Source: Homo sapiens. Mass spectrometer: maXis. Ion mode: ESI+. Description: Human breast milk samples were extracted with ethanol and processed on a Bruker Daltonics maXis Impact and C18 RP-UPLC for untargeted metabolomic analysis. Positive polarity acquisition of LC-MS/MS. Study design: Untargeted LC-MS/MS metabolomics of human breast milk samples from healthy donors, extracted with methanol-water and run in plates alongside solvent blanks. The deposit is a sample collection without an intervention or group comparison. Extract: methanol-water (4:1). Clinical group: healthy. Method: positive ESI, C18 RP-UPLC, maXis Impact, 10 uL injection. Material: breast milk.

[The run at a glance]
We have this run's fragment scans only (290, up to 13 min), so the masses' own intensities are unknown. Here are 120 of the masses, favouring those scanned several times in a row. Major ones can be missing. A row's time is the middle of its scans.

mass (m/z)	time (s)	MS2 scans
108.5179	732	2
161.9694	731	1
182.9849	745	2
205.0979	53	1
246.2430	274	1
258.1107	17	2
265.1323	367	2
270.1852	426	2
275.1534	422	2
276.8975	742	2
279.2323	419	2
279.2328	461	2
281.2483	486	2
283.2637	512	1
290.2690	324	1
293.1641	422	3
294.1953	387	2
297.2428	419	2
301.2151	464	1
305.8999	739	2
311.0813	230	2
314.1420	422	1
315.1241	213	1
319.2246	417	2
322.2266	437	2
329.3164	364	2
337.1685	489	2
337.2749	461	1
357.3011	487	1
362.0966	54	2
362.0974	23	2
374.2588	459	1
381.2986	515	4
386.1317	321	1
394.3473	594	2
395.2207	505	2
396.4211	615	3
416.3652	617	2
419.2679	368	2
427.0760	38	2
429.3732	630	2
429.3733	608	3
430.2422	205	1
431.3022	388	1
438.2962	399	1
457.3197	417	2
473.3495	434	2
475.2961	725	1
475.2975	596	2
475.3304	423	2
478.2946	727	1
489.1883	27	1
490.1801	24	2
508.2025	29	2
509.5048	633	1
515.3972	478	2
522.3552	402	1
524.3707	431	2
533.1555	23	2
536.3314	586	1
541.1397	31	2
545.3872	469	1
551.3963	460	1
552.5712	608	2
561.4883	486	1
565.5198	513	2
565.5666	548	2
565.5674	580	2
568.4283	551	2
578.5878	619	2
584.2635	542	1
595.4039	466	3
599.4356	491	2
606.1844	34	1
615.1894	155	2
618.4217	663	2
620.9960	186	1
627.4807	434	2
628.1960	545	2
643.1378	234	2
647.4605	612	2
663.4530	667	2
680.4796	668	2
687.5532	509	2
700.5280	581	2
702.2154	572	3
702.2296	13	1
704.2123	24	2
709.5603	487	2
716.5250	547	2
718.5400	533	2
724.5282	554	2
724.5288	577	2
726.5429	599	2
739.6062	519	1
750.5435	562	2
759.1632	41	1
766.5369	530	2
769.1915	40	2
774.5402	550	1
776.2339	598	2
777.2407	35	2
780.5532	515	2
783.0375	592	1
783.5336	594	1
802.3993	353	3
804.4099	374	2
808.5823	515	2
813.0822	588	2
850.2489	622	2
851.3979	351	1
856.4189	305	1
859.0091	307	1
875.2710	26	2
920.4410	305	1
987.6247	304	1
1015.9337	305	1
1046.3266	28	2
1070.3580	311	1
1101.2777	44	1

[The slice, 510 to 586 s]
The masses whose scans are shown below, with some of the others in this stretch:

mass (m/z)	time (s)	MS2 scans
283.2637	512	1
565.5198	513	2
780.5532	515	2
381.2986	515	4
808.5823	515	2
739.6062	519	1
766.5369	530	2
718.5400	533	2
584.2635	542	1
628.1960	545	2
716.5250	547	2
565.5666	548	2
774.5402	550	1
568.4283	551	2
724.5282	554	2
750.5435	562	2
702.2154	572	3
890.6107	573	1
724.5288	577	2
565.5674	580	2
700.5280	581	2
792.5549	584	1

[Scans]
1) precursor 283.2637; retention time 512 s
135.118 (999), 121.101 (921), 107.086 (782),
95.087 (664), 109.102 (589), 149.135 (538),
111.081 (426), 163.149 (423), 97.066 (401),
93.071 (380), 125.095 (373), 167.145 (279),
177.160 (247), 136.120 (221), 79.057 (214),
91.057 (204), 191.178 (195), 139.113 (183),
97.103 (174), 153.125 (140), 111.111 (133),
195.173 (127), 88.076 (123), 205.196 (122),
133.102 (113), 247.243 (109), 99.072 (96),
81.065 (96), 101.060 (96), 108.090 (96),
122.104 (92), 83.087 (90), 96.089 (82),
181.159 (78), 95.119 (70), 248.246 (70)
The ion is C18H35O2+. This scan alone may not settle the call. (p = 0.97).
Fragment ions: 93.071 C7H9+ | 101.060 C5H9O2+ | 107.086 C8H11+ | 109.102 C8H13+ | 111.081 C7H11O+ | 121.101 C9H13+ | 125.095 C8H13O+ | 133.102 C10H13+ | 135.118 C10H15+ | 139.113 C9H15O+ | 181.159 C12H21O+ | 205.196 C15H25+ | 247.243 C18H31+ loss of 2 H2O

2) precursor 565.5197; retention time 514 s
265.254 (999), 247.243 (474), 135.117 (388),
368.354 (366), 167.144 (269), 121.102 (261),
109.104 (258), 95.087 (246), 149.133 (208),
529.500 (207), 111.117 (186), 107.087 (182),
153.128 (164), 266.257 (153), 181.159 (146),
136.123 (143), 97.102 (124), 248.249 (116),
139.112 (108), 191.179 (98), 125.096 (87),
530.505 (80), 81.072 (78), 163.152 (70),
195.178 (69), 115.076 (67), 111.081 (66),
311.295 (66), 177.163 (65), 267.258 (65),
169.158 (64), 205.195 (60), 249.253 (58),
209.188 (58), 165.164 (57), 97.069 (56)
The ion is C36H69O4+. (p = 1.00). Likely class: Fatty Acyls.
Fragment ions: 97.102 C7H13+ | 111.081 C7H11O+ | 111.117 C8H15+ | 115.076 C6H11O2+ | 121.102 C9H13+ | 125.096 C8H13O+ | 135.117 C10H15+ | 139.112 C9H15O+ | 149.133 C11H17+ | 153.128 C10H17O+ | 165.164 C12H21+ | 167.144 C11H19O+ | 177.163 C13H21+ | 181.159 C12H21O+ | 205.195 C15H25+ | 247.243 C18H31+ | 265.254 C18H33O+ | 311.295 C20H39O2+ | 529.500 C36H65O2+ loss of 2 H2O

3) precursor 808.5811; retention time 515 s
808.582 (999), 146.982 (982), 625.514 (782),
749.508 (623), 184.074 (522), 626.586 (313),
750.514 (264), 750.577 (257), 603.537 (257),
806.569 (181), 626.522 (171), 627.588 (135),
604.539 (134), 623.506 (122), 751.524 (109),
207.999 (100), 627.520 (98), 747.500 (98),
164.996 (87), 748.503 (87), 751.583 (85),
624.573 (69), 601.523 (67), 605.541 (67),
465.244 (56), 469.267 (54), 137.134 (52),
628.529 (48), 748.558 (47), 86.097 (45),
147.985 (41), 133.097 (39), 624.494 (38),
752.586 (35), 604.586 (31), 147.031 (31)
C44H84NNaO8P+; most likely C44H84NO8P as [M+Na]+. No structure assigned. (p = 0.78). Likely class: Glycerophospholipids. This scan alone may not settle the call.
Fragment ions: 86.097 C5H12N+ | 146.982 C2H5NaO4P+ | 207.999 C3H8NNaO6P+ | 601.523 C39H69O4+ | 749.508 C41H75NaO8P+ loss of C3H9N | 750.577 C42H82NNaO6P+ loss of C2H2O2 | 751.524 C41H77NaO8P+ loss of C3H7N | 808.582 C44H84NNaO8P+ precursor

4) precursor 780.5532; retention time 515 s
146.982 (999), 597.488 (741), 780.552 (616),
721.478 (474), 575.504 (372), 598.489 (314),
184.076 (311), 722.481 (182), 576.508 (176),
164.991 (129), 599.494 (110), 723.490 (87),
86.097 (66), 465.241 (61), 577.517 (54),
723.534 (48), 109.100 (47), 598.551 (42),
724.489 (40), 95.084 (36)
Tentatively the lipid PC 34:2 (C42H80NO8P, [M+Na]+). (p = 0.60).
Fragment ions: 86.097 C5H12N+ | 146.982 C2H5NaO4P+ | 184.076 C12H10NO+ | 465.241 C23H39NaO6P+ | 577.517 C35H70NaO4+ | 721.478 C39H71NaO8P+ loss of C3H9N | 780.552 C42H80NNaO8P+ precursor

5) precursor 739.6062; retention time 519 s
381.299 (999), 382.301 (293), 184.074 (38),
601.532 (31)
The ion is C42H84NaO8+. (p = 0.96).
Fragment ions: 381.299 C21H42NaO4+

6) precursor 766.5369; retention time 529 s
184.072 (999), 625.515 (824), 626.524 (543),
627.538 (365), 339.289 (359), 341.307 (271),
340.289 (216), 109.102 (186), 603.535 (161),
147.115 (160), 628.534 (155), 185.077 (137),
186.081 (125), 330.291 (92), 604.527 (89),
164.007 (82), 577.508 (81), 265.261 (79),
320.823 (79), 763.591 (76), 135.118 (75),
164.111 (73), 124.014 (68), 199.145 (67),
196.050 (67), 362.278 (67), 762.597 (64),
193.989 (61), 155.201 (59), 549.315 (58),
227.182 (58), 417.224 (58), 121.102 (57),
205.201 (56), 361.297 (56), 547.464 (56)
The ion is C43H77NO8P+. (p = 0.95). Likely class: Glycerophospholipids.
Fragment ions: 109.102 C8H13+ | 121.102 C9H13+ | 135.118 C10H15+ | 339.289 C21H39O3+ | 341.307 C21H41O3+ | 361.297 C20H41O5+ | 603.535 C39H71O4+ | 627.538 C41H71O4+ | 628.534 C40H70NO4+

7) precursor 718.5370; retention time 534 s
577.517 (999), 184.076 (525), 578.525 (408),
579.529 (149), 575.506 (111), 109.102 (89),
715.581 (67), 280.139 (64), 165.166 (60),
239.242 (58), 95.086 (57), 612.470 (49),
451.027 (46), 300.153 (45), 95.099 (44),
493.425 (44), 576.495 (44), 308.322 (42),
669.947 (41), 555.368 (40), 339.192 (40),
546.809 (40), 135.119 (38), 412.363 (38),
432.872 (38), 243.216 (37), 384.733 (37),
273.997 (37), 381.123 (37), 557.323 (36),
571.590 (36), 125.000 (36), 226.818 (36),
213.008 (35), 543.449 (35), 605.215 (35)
The ion is C39H77NO8P+. (p = 1.00). Likely class: Glycerophospholipids.
Fragment ions: 95.086 C7H11+ | 109.102 C8H13+ | 184.076 C12H10NO+ | 493.425 C31H57O4+ | 575.506 C37H67O4+

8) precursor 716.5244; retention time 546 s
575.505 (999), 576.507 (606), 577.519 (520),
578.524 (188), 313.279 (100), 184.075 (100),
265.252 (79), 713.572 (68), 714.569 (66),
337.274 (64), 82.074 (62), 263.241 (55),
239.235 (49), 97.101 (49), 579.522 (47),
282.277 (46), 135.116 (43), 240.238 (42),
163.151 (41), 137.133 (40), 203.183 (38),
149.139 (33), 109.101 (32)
The ion is C39H75NO8P+. (p = 1.00). Likely class: Glycerophospholipids.
Fragment ions: 97.101 C7H13+ | 137.133 C10H17+ | 184.075 C12H10NO+ | 265.252 C18H33O+ | 337.274 C21H37O3+ | 575.505 C37H67O4+ | 577.519 C37H69O4+

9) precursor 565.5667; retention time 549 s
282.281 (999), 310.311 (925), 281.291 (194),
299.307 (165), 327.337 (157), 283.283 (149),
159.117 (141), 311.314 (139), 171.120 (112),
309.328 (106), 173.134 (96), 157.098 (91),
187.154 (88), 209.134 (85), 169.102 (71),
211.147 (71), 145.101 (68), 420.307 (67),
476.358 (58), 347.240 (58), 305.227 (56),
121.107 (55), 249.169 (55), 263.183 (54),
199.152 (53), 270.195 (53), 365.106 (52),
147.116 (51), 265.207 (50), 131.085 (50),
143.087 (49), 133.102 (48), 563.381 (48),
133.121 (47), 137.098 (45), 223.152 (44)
C36H73N2O2+; most likely C36H72N2O2 as [M+H]+. No structure assigned. (p = 0.73).
Fragment ions: 131.085 C10H11+ | 133.102 C10H13+ | 143.087 C11H11+ | 145.101 C11H13+ | 157.098 C7H13N2O2+ | 159.117 C12H15+ | 173.134 C13H17+ | 282.281 C18H36NO+ | 299.307 C18H39N2O+ | 309.328 C20H41N2+ | 310.311 C20H40NO+ | 327.337 C20H43N2O+
Possible structures for C36H72N2O2 [M+H]+ (probability): N-[2-(hexadecanoylamino)ethyl]octadecanamide, CCCCCCCCCCCCCCCCCC(=O)NCCNC(=O)CCCCCCCCCCCCCCC (0.34) | N-[4-(hexadecanoylamino)butyl]hexadecanamide, CCCCCCCCCCCCCCCC(=O)NCCCCNC(=O)CCCCCCCCCCCCCCC (0.10) | something else (0.56)

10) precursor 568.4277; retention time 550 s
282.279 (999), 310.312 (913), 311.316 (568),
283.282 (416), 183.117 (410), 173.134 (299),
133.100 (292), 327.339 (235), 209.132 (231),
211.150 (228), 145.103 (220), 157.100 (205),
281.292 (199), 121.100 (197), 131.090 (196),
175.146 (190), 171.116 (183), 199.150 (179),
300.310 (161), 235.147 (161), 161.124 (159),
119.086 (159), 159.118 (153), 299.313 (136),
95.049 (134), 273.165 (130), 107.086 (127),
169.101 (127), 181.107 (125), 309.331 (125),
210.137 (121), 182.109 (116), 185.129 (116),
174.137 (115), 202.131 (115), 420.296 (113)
Fragments with one fitting formula: 169.101 C13H13+, 159.118 C12H15+, 119.086 C9H11+, 107.086 C8H11+. No formula scored well. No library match.

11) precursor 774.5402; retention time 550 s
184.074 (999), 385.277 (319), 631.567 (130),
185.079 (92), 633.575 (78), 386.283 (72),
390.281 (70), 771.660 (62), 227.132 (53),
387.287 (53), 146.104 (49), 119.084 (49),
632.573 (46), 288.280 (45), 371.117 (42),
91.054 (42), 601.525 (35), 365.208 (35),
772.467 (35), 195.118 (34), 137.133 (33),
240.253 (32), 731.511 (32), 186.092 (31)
Ion formula probably C45H77NO7P+. (p = 0.71). Likely class: Glycerophospholipids.
Fragment ions: 91.054 C7H7+ | 184.074 C5H15NO4P+ | 385.277 C25H37O3+ | 390.281 C27H36NO+ | 631.567 C41H75O4+

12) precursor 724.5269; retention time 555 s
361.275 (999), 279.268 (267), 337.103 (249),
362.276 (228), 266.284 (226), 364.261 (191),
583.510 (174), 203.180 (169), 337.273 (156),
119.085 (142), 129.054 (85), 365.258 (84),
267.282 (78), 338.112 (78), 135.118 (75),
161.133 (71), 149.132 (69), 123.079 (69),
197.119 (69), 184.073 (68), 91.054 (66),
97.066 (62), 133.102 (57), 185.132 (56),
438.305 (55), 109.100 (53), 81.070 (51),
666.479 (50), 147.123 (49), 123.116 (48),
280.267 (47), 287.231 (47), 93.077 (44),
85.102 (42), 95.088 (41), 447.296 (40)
The ion is C41H75NO7P+. (p = 0.98). Likely class: Glycerophospholipids. This scan alone may not settle the call.
Fragment ions: 81.070 C6H9+ | 85.102 C6H13+ | 91.054 C7H7+ | 97.066 C6H9O+ | 119.085 C9H11+ | 133.102 C10H13+ | 149.132 C11H17+ | 161.133 C12H17+ | 184.073 C5H15NO4P+ | 203.180 C15H23+ | 266.284 C18H36N+ | 279.268 C19H35O+ | 337.273 C21H37O3+ | 361.275 C23H37O3+ | 364.261 C18H39NO4P+ | 583.510 C39H67O3+

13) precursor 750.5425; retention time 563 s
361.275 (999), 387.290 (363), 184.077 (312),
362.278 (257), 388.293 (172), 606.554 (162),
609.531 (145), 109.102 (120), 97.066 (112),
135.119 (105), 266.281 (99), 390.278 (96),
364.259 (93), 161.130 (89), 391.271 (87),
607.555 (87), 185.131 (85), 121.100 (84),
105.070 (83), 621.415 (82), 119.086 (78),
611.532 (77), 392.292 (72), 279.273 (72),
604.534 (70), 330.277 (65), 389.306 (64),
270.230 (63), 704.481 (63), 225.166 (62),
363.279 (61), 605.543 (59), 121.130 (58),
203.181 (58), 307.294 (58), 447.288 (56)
The ion is C43H77NO7P+. (p = 0.94). Likely class: Glycerophospholipids.
Fragment ions: 105.070 C8H9+ | 109.102 C8H13+ | 119.086 C9H11+ | 184.077 C12H10NO+ | 203.181 C15H23+ | 361.275 C23H37O3+ | 387.290 C25H39O3+ | 389.306 C25H41O3+ | 390.278 C20H41NO4P+ | 392.292 C20H43NO4P+ | 447.288 C23H44O6P+ | 604.534 C38H70NO4+

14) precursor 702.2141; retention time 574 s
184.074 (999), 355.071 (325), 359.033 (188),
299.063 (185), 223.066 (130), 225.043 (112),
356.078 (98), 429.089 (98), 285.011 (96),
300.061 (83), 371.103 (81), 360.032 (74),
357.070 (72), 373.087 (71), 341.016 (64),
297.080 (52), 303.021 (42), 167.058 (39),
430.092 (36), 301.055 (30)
Likely siloxane background ion. (p = 0.95)

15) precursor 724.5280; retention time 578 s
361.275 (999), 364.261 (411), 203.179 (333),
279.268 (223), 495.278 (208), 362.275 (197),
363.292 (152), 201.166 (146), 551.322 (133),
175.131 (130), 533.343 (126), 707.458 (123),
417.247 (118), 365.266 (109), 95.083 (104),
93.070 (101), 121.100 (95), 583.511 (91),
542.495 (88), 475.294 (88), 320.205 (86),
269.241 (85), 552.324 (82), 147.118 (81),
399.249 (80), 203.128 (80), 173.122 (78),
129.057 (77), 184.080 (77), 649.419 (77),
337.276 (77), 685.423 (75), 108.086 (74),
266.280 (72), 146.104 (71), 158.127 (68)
C41H75NO7P+; most likely C41H74NO7P as [M+H]+. No structure assigned. (p = 0.81). Likely class: Glycerophospholipids.
Fragment ions: 93.070 C7H9+ | 203.128 C10H19O4+ | 203.179 C15H23+ | 279.268 C19H35O+ | 337.276 C21H37O3+ | 361.275 C23H37O3+ | 363.292 C23H39O3+ | 364.261 C18H39NO4P+ | 495.278 C26H42NO6P+• | 542.495 C36H64NO2+ | 583.511 C39H67O3+

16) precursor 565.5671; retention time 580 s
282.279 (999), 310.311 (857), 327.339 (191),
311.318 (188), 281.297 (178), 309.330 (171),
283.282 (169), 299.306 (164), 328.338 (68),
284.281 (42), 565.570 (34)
[M+H]+ of C36H72N2O2; probably N-[2-(hexadecanoylamino)ethyl]octadecanamide, CCCCCCCCCCCCCCCCCC(=O)NCCNC(=O)CCCCCCCCCCCCCCC or a near isomer. (p = 0.73). Likely class: Fatty Acyls.
Fragment ions: 281.297 C18H37N2+ | 282.279 C18H36NO+ | 299.306 C18H39N2O+ | 310.311 C20H40NO+ | 327.339 C20H43N2O+ | 565.570 C36H73N2O2+ precursor

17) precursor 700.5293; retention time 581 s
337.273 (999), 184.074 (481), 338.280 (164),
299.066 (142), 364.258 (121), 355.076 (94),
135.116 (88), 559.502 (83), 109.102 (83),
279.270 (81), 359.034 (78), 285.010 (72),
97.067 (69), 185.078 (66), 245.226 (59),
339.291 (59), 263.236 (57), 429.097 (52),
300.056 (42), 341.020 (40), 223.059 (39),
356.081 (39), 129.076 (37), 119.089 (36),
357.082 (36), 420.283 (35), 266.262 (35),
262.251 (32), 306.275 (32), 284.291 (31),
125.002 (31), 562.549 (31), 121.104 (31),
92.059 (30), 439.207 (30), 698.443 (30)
The ion is C39H75NO7P+. (p = 0.99). Likely class: Glycerophospholipids.
Fragment ions: 109.102 C8H13+ | 135.116 C10H15+ | 184.074 C5H15NO4P+ | 245.226 C18H29+ | 279.270 C19H35O+ | 337.273 C21H37O3+ | 339.291 C21H39O3+

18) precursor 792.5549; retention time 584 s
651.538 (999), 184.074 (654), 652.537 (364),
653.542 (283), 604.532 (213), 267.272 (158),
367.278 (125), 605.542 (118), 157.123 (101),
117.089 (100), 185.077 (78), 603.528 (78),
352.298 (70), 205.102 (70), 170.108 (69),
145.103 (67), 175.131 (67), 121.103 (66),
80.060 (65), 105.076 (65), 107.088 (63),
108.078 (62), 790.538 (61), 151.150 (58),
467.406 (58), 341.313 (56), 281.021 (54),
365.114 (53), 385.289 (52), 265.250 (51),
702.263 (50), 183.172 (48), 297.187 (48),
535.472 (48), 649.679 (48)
The ion is C45H79NO8P+. (p = 0.99). Likely class: Glycerophospholipids.
Fragment ions: 157.123 C9H17O2+ | 184.074 C5H15NO4P+ | 205.102 C16H13+ | 281.021 C12H10O6P+ | 297.187 C20H25O2+ | 352.298 C18H43NO3P+ | 535.472 C34H63O4+ | 604.532 C38H70NO4+ | 651.538 C43H71O4+

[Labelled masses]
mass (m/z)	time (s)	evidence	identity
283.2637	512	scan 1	probably C18H35O2+
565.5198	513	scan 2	C36H69O4+
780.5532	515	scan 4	tentatively PC 34:2, C42H80NO8P [M+Na]+
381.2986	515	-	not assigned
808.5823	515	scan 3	probably C44H84NO8P [M+Na]+
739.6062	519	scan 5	C42H84NaO8+
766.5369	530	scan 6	C43H77NO8P+
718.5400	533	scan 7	C39H77NO8P+
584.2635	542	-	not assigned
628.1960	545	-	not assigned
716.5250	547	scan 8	C39H75NO8P+
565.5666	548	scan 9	probably C36H72N2O2 [M+H]+
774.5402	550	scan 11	tentatively C45H77NO7P+
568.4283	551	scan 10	not assigned
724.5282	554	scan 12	probably C41H75NO7P+
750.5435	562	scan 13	C43H77NO7P+
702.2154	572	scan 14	probably a siloxane background ion
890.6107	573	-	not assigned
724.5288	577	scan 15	probably C41H74NO7P [M+H]+
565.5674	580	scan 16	likely N-[2-(hexadecanoylamino)ethyl]octadecanamide or an isomer, C36H72N2O2 [M+H]+, usually a lab contaminant
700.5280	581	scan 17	C39H75NO7P+
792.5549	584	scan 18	C45H79NO8P+